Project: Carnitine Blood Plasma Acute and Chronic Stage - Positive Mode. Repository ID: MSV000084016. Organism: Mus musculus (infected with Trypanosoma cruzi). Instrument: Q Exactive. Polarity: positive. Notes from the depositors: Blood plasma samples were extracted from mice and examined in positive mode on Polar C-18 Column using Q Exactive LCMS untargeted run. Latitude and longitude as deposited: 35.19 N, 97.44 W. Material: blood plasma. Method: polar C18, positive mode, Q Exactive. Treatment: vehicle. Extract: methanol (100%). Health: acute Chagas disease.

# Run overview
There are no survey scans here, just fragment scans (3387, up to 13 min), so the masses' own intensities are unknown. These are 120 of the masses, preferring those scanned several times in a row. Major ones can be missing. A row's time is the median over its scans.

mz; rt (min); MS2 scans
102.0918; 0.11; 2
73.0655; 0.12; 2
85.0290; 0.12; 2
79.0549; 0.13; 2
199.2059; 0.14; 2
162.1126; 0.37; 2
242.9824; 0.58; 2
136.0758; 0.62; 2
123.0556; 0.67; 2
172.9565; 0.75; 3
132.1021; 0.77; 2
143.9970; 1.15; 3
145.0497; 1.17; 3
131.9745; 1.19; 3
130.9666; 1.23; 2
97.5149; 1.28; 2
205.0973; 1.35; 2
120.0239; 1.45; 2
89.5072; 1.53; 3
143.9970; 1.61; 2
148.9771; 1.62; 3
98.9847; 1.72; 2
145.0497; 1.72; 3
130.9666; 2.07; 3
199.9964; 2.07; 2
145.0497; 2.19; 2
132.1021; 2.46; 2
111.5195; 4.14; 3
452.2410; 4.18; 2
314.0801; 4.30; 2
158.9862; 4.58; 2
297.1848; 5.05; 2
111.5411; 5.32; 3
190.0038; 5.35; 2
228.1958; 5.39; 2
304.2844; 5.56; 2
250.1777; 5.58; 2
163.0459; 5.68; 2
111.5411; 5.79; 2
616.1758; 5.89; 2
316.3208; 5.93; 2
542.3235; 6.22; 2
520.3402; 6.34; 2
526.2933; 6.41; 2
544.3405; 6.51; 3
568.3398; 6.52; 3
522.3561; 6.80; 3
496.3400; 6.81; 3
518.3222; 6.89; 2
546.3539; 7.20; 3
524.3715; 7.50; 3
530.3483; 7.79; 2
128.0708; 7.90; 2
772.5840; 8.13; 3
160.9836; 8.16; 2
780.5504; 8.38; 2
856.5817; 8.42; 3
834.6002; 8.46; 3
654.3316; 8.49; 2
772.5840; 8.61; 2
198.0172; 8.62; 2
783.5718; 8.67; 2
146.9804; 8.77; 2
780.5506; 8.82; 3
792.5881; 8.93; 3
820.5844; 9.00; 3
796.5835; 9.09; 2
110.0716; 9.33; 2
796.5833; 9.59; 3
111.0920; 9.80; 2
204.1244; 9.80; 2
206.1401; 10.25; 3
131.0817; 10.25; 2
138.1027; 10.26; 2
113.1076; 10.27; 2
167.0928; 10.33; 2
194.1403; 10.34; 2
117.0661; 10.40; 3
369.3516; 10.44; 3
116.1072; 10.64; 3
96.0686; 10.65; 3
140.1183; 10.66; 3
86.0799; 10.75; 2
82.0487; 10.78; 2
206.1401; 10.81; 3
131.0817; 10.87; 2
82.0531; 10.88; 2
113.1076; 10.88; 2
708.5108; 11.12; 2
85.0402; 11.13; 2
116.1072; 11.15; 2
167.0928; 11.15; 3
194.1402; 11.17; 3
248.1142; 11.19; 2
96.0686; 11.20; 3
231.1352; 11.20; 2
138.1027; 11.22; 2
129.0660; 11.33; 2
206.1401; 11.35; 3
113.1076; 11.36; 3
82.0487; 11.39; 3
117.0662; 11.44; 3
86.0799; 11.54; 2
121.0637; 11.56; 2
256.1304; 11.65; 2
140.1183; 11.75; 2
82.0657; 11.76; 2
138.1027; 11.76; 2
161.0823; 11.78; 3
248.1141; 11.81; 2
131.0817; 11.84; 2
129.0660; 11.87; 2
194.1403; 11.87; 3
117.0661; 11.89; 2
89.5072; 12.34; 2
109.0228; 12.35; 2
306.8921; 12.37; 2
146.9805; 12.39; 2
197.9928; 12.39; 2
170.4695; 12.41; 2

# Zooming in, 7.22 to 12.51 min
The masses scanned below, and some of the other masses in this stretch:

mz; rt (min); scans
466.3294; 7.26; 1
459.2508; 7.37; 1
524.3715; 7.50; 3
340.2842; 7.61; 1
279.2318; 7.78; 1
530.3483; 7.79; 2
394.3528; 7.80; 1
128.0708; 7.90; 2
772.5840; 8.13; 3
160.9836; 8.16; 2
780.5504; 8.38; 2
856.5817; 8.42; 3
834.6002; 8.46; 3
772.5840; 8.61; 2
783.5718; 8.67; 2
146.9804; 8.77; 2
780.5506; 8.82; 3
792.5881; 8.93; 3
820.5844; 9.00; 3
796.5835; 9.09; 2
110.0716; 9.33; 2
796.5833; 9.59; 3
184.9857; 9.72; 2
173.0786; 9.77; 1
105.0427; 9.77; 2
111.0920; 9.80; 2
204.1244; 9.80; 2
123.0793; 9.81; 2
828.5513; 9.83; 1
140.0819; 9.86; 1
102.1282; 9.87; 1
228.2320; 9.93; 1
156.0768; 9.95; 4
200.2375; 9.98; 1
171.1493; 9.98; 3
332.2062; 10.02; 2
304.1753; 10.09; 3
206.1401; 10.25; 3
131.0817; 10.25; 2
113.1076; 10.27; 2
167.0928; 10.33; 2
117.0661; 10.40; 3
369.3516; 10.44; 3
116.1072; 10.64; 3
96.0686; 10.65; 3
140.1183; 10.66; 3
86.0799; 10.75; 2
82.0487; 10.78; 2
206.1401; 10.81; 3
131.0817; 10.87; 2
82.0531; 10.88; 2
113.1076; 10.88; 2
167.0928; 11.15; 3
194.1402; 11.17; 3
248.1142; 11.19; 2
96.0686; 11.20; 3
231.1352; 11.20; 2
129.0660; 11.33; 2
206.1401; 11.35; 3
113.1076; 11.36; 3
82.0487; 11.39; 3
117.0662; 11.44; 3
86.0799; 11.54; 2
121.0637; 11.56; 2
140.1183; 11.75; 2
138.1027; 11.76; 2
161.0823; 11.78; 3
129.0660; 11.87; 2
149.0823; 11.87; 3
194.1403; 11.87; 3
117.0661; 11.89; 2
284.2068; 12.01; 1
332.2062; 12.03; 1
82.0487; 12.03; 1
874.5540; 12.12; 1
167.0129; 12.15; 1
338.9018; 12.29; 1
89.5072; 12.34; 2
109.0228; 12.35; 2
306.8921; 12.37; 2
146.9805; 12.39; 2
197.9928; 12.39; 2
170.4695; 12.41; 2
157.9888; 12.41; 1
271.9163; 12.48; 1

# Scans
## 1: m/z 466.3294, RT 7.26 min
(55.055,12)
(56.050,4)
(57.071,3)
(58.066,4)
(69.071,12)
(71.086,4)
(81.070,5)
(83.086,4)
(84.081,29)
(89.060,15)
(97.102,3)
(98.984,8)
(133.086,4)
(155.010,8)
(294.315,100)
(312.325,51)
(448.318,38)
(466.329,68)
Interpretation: Ion formula C23H49NO6P+; adduct and structure open.

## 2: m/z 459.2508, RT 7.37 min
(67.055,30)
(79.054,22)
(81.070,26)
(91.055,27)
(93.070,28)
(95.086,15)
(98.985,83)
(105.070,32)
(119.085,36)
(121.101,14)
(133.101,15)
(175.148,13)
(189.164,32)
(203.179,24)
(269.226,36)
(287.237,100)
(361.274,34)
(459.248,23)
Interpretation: Tentatively the lipid LPA 20:4 (C23H39O7P, [M+H]+). Confidence 0.64.
Annotated peaks:
67.055: C5H7+
79.054: C6H7+
81.070: C6H9+
91.055: C7H7+
93.070: C7H9+
95.086: C7H11+
98.985: H4O4P+
105.070: C8H9+
119.085: C9H11+
121.101: C9H13+
133.101: C10H13+
175.148: C13H19+
189.164: C14H21+
203.179: C15H23+
269.226: C20H29+
287.237: C20H31O+
361.274: C23H37O3+
459.248: C23H40O7P+ (precursor)

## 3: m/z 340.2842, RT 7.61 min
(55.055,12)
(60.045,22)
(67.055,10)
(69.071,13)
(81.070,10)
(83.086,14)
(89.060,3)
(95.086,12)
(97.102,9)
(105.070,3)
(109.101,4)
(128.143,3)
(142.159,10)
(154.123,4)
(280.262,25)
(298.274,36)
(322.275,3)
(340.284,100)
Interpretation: Ion C20H38NO3+, likely [M+H]+ of C20H37NO3; structure open. Confidence 0.78.
Annotated peaks:
55.055: C4H7+
60.045: C2H6NO+
67.055: C5H7+
69.071: C5H9+
81.070: C6H9+
83.086: C6H11+
95.086: C7H11+
97.102: C7H13+
105.070: C8H9+
109.101: C8H13+
128.143: C8H18N+
142.159: C9H20N+
154.123: C9H16NO+
298.274: C18H36NO2+
322.275: C20H36NO2+
340.284: C20H38NO3+ (precursor)

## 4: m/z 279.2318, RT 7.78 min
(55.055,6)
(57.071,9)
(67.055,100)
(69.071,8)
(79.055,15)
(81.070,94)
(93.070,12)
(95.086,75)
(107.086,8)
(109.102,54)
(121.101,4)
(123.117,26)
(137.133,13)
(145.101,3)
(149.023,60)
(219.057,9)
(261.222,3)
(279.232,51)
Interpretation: Tentatively the lipid FA 18:2;O (C18H32O3, [M+H-H2O]+). Confidence 0.55.
Annotated peaks:
55.055: C4H7+
57.071: C4H9+
67.055: C5H7+
69.071: C5H9+
79.055: C6H7+
81.070: C6H9+
93.070: C7H9+
95.086: C7H11+
107.086: C8H11+
109.102: C8H13+
121.101: C9H13+
123.117: C9H15+
137.133: C10H17+
279.232: C18H31O2+ (precursor)

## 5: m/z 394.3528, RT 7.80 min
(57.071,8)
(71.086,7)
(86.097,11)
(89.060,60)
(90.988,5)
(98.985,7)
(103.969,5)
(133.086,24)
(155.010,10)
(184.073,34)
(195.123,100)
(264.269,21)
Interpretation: By mass alone: 89.060 C4H9O2+, 86.097 C5H12N+, 71.086 C5H11+, 57.071 C4H9+.

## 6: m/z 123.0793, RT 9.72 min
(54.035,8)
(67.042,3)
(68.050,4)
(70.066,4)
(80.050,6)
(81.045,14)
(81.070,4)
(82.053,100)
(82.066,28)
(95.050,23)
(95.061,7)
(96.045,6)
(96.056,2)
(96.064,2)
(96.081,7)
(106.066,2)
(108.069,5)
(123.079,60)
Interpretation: By mass alone: 95.061 C5H7N2+, 95.050 C6H7O+, 82.066 C5H8N+, 81.045 C4H5N2+, 80.050 C5H6N+, 54.035 C3H4N+.

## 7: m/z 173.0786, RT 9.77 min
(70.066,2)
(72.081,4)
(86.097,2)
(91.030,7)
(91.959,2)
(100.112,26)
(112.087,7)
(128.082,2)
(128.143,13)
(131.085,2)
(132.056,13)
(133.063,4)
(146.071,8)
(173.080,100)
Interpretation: By mass alone: 128.082 C5H10N3O+, 91.030 C5H3N2+, 70.066 C4H8N+.

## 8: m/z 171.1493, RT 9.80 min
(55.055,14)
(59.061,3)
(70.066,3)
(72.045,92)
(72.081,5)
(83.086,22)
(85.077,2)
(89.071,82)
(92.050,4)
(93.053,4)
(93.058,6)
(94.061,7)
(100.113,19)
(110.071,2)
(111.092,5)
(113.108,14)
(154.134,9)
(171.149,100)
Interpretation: Ion C9H19N2O+, likely [M+H]+ of C9H18N2O; structure open. Confidence 0.88.
Candidates for C9H18N2O [M+H]+, with the chance of each:
3-Cyclohexyl-1,1-dimethylurea, CN(C)C(=O)NC1CCCCC1, p=27%
other, p=73%
Annotated peaks:
55.055: C4H7+
72.045: C3H6NO+
72.081: C4H10N+
83.086: C6H11+
89.071: C3H9N2O+
92.050: C6H6N+
100.113: C6H14N+
111.092: C6H11N2+
113.108: C6H13N2+
171.149: C9H19N2O+ (precursor)

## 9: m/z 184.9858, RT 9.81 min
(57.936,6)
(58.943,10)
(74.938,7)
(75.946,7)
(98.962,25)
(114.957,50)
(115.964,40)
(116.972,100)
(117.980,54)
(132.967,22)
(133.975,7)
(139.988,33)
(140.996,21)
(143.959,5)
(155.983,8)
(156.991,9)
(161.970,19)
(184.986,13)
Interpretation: Reads as inorganic or metal-containing ion. Confidence 0.80.

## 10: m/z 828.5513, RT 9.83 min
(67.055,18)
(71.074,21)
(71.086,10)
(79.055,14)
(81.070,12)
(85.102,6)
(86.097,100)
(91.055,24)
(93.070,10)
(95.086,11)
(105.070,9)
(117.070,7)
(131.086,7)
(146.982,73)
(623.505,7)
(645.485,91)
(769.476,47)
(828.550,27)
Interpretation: Ion C46H80NNaO8P+, likely [M+Na]+ of C46H80NO8P; structure open. Confidence 0.82.
Annotated peaks:
67.055: C5H7+
71.086: C5H11+
79.055: C6H7+
81.070: C6H9+
85.102: C6H13+
86.097: C5H12N+
91.055: C7H7+
93.070: C7H9+
95.086: C7H11+
105.070: C8H9+
117.070: C9H9+
131.086: C10H11+
146.982: C2H5NaO4P+
769.476: C43H71NaO8P+
828.550: C46H80NNaO8P+ (precursor)

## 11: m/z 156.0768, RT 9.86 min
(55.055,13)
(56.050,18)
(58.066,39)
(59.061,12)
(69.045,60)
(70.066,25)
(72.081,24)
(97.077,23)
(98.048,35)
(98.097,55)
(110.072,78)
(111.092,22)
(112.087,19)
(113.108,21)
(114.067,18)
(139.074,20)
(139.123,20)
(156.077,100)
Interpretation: Ion C6H10N3O2+, likely [M+H]+ of C6H9N3O2; structure open. Confidence 0.82.
Candidates for C6H9N3O2 [M+H]+, with the chance of each:
histidine, NC(Cc1c[nH]cn1)C(=O)O, p=43%
other, p=57%
Annotated peaks:
55.055: C4H7+
56.050: C3H6N+
58.066: C3H8N+
59.061: C2H7N2+
69.045: C3H5N2+
70.066: C4H8N+
72.081: C4H10N+
97.077: C5H9N2+
110.072: C5H8N3+
112.087: C5H10N3+
114.067: C4H8N3O+
139.074: C6H9N3O+•
156.077: C6H10N3O2+ (precursor)

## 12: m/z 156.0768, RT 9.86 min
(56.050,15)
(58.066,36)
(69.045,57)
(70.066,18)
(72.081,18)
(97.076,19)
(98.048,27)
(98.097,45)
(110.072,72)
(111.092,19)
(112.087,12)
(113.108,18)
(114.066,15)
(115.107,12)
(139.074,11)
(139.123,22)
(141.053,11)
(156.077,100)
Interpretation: Ion C6H10N3O2+, likely [M+H]+ of C6H9N3O2; structure open. Confidence 0.82.
Candidates for C6H9N3O2 [M+H]+, with the chance of each:
histidine, NC(Cc1c[nH]cn1)C(=O)O, p=43%
other, p=57%
Annotated peaks:
56.050: C3H6N+
58.066: C3H8N+
69.045: C3H5N2+
70.066: C4H8N+
72.081: C4H10N+
97.076: C5H9N2+
110.072: C5H8N3+
112.087: C5H10N3+
114.066: C4H8N3O+
139.074: C6H9N3O+•
141.053: C5H7N3O2+•
156.077: C6H10N3O2+ (precursor)

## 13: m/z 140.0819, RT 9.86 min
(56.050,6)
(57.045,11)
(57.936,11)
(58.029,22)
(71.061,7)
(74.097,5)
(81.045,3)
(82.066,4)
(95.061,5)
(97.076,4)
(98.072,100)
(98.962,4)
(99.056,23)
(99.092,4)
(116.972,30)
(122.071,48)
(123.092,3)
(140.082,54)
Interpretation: Ion C6H10N3O+, likely [M+H]+ of C6H9N3O; structure open. Confidence 0.85.
Annotated peaks:
56.050: C3H6N+
57.045: C2H5N2+
58.029: C2H4NO+
71.061: C3H7N2+
95.061: C5H7N2+
98.072: C4H8N3+
99.056: C4H7N2O+
122.071: C6H8N3+
140.082: C6H10N3O+ (precursor)

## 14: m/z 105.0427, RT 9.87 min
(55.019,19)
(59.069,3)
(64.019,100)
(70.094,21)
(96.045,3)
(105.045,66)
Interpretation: Tentative composition C6H5N2+. Confidence 0.72.
Annotated peaks:
64.019: C4H2N+
105.045: C6H5N2+ (precursor)

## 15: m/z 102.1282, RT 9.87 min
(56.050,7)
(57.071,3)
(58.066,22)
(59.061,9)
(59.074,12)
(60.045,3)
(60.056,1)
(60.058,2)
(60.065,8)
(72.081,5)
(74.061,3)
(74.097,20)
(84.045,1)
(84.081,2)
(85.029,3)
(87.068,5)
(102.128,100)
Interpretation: [M+H]+ of C6H15N; best candidate, uncertain: Triethylamine, CCN(CC)CC. Confidence 0.58.
Candidates for C6H15N [M+H]+, with the chance of each:
Triethylamine, CCN(CC)CC, p=58%
N,N-dimethylbutylamine, CCCCN(C)C, p=4%
hexylamine, CCCCCCN, p=3%
other, p=35%
Annotated peaks:
57.071: C4H9+
58.066: C3H8N+
72.081: C4H10N+
74.097: C4H12N+
102.128: C6H16N+ (precursor)

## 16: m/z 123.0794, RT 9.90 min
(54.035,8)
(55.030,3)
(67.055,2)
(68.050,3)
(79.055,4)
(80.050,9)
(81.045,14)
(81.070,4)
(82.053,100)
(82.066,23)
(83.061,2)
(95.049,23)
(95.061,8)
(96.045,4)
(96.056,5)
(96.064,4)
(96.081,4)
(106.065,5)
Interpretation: Losses from the precursor: C2H4 to 95.049. By mass alone: 95.061 C5H7N2+, 95.049 C6H7O+, 82.066 C5H8N+, 81.045 C4H5N2+, 80.050 C5H6N+, 54.035 C3H4N+.

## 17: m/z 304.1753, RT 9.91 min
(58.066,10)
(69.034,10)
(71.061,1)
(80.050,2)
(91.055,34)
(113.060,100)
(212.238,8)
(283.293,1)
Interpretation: [M+NH4]+ of C14H22O6, probably C=C(C)C(=O)OCCOCCOCCOC(=O)C(=C)C. Confidence 0.75. Likely class: Carboxylic acids and derivatives.
Candidates for C14H22O6 [M+NH4]+, with the chance of each:
C=C(C)C(=O)OCCOCCOCCOC(=O)C(=C)C, p=75%
other, p=25%
Annotated peaks:
69.034: C4H5O+ (piece *C(=O)C(=C)C)
91.055: C7H7+
113.060: C6H9O2+ (piece *CCOC(=O)C(=C)C)

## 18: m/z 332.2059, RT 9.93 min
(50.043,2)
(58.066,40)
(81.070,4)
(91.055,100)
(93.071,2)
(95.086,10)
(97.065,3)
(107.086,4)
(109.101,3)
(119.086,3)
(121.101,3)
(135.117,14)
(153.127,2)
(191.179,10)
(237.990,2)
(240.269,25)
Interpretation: Tentative formulas, best first: C16H30NO6+, score 0.55. Assuming C16H30NO6+: fragment formulas: 191.179 C14H23+, 135.117 C10H15+, 107.086 C8H11+, 95.086 C7H11+, 91.055 C7H7+, 58.066 C3H8N+.

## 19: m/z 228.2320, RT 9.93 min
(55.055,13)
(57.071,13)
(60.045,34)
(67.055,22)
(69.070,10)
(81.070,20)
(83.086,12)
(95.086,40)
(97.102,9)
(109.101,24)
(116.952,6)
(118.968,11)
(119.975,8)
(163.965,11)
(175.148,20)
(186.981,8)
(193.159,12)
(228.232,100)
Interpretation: Ion C14H30NO+, likely [M+H]+ of C14H29NO; structure open. Confidence 0.86.
Candidates for C14H29NO [M+H]+, with the chance of each:
Tetradecanamide, CCCCCCCCCCCCCC(N)=O, p=15%
N-dodecylacetamide, CCCCCCCCCCCCNC(C)=O, p=7%
other, p=78%
Annotated peaks:
55.055: C4H7+
57.071: C4H9+
60.045: C2H6NO+
67.055: C5H7+
69.070: C5H9+
81.070: C6H9+
83.086: C6H11+
95.086: C7H11+
97.102: C7H13+
109.101: C8H13+
228.232: C14H30NO+ (precursor)

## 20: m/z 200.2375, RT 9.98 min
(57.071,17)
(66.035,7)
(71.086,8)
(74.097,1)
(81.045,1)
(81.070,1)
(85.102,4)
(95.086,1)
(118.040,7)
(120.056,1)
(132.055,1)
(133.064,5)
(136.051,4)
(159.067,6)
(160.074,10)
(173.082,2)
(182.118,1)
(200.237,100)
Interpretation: Ion formula C13H30N+; adduct and structure open.

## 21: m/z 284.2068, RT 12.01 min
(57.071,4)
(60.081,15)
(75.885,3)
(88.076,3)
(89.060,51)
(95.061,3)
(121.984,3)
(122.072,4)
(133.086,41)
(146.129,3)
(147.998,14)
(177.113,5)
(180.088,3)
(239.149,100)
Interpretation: Ion C12H30NO6+, likely [M+NH4]+ of C12H26O6; structure open. Confidence 0.86. Likely class: Organooxygen compounds. This scan alone may not settle the call.
Candidates for C12H26O6 [M+NH4]+, with the chance of each:
3,6,9,12,15-Pentaoxaheptadecan-1-ol, CCOCCOCCOCCOCCOCCO, p=49%
other, p=51%
Annotated peaks:
57.071: C4H9+
89.060: C4H9O2+
133.086: C6H13O3+
239.149: C10H23O6+

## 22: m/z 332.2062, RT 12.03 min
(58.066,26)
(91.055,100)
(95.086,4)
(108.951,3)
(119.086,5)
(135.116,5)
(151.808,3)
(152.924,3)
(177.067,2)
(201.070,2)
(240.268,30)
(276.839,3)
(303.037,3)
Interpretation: By mass alone: 119.086 C9H11+, 91.055 C7H7+, 58.066 C3H8N+.

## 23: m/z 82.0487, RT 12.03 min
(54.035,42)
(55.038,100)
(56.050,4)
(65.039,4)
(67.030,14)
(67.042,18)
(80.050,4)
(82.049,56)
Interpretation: Losses from the precursor: HCN to 55.038.

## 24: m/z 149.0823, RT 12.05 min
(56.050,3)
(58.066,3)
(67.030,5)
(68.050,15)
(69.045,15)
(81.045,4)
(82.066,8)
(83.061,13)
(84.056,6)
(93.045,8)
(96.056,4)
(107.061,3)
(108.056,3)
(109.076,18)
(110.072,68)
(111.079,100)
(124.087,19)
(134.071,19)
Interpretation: Tentative composition C7H9N4+.

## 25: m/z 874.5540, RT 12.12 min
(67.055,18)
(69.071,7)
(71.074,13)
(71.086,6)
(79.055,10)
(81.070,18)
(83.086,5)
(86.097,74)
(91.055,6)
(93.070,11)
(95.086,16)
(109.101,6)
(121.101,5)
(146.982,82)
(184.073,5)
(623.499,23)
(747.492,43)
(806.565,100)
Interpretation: By mass alone: 121.101 C9H13+, 109.101 C8H13+, 95.086 C7H11+, 93.070 C7H9+, 91.055 C7H7+, 86.097 C5H12N+, 81.070 C6H9+, 79.055 C6H7+, 71.086 C5H11+, 69.071 C5H9+, 67.055 C5H7+.

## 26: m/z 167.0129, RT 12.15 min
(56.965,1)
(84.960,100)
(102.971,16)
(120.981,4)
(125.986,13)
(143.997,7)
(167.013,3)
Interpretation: Reads as inorganic or metal-containing ion. Confidence 0.80.

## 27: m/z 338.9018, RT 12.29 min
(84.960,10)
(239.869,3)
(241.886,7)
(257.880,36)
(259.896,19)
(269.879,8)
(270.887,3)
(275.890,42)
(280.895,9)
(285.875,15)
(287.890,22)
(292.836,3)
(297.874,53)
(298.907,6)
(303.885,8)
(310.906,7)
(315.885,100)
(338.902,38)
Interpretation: Reads as inorganic or metal-containing ion. Confidence 0.80.

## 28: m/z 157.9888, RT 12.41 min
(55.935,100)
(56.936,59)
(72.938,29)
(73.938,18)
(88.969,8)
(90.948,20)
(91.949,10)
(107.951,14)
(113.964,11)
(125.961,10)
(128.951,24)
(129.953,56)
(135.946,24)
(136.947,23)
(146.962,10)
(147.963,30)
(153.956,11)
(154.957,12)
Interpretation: Reads as inorganic or metal-containing ion. Confidence 0.80.

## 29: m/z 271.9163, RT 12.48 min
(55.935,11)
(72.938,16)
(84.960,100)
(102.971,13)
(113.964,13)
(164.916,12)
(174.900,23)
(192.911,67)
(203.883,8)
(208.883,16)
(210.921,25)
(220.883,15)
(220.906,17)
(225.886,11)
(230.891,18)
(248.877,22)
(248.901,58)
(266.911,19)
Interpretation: Reads as inorganic or metal-containing ion. Confidence 0.80.

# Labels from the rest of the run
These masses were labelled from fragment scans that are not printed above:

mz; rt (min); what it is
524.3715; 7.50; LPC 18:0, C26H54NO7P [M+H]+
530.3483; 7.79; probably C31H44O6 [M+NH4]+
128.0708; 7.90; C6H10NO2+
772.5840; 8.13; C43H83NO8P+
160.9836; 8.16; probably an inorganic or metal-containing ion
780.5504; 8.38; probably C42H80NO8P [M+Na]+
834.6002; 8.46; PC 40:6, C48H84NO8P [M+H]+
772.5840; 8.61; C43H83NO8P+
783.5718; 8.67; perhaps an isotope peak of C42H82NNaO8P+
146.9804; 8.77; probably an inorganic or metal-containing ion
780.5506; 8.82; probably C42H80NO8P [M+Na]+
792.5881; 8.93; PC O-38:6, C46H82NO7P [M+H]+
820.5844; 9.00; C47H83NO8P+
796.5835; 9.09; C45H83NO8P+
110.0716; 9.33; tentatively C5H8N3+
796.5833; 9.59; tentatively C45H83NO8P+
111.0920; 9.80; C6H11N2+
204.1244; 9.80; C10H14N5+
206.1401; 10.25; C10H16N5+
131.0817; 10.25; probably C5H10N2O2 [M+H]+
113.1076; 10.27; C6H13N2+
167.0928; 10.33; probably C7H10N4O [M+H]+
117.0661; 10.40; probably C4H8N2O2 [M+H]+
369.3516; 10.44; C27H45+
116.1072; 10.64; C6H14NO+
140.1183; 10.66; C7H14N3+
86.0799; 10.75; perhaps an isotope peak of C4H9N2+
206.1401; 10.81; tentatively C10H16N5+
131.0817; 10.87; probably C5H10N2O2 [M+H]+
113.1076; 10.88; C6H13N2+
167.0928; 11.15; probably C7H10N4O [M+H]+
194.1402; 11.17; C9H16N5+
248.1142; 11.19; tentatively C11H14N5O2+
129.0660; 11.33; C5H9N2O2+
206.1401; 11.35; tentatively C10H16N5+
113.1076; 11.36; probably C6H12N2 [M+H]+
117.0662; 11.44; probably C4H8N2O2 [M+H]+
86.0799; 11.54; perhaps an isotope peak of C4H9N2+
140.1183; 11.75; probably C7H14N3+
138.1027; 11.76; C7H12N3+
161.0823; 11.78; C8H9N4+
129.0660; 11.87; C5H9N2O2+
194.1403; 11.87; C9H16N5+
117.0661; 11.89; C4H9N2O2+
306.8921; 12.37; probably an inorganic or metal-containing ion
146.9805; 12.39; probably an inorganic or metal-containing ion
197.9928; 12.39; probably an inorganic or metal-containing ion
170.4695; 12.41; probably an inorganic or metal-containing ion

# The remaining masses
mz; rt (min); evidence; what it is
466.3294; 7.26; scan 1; probably C23H49NO6P+
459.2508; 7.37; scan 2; tentatively LPA 20:4, C23H39O7P [M+H]+
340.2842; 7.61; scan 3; probably C20H37NO3 [M+H]+
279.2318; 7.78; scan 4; tentatively FA 18:2;O, C18H32O3 [M+H-H2O]+
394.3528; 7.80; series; likely an ethoxylated polymer, in a series with steps of C2H4O
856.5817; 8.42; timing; probably [M+Na]+ of the molecule that gives 834.6002 (PC 40:6)
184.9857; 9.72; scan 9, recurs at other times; probably an inorganic or metal-containing ion (perhaps background, or a peak's tail)
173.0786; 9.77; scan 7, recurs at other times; unlabelled (perhaps background, or a peak's tail)
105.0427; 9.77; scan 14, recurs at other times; tentatively C6H5N2+ (perhaps background, or a peak's tail)
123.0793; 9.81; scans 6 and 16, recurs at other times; unlabelled (perhaps background, or a peak's tail)
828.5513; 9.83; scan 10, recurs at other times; probably C46H80NO8P [M+Na]+ (perhaps background, or a peak's tail)
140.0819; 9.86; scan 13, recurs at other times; probably C6H9N3O [M+H]+ (perhaps background, or a peak's tail)
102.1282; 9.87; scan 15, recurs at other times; tentatively Triethylamine, C6H15N [M+H]+, usually a lab contaminant (perhaps background, or a peak's tail)
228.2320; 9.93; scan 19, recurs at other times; probably C14H29NO [M+H]+ (perhaps background, or a peak's tail)
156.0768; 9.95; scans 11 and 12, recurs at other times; probably C6H9N3O2 [M+H]+ (perhaps background, or a peak's tail)
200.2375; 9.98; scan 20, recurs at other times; probably C13H30N+ (perhaps background, or a peak's tail)
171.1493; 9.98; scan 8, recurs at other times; probably C9H18N2O [M+H]+ (perhaps background, or a peak's tail)
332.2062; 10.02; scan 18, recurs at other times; unlabelled (perhaps background, or a peak's tail)
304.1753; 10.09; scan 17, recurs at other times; likely C=C(C)C(=O)OCCOCCOCCOC(=O)C(=C)C, C14H22O6 [M+NH4]+, usually a lab contaminant (perhaps background, or a peak's tail)
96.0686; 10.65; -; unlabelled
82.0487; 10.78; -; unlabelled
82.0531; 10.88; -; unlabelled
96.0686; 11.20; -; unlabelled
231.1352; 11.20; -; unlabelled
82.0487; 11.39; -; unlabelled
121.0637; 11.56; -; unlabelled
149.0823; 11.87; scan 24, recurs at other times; tentatively C7H9N4+ (perhaps background, or a peak's tail)
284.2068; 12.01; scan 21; probably C12H26O6 [M+NH4]+
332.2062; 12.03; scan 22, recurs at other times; unlabelled (perhaps background, or a peak's tail)
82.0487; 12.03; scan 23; unlabelled
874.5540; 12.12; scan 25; unlabelled
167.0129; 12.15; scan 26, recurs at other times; probably an inorganic or metal-containing ion (perhaps background, or a peak's tail)
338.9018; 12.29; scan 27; probably an inorganic or metal-containing ion
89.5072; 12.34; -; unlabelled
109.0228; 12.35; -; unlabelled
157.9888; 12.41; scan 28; probably an inorganic or metal-containing ion
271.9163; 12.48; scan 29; probably an inorganic or metal-containing ion

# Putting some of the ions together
- At 8.46 min, 2 masses probably come from one molecule, PC 40:6 (C48H84NO8P): 834.6002 [M+H]+ and 856.5817 [M+Na]+.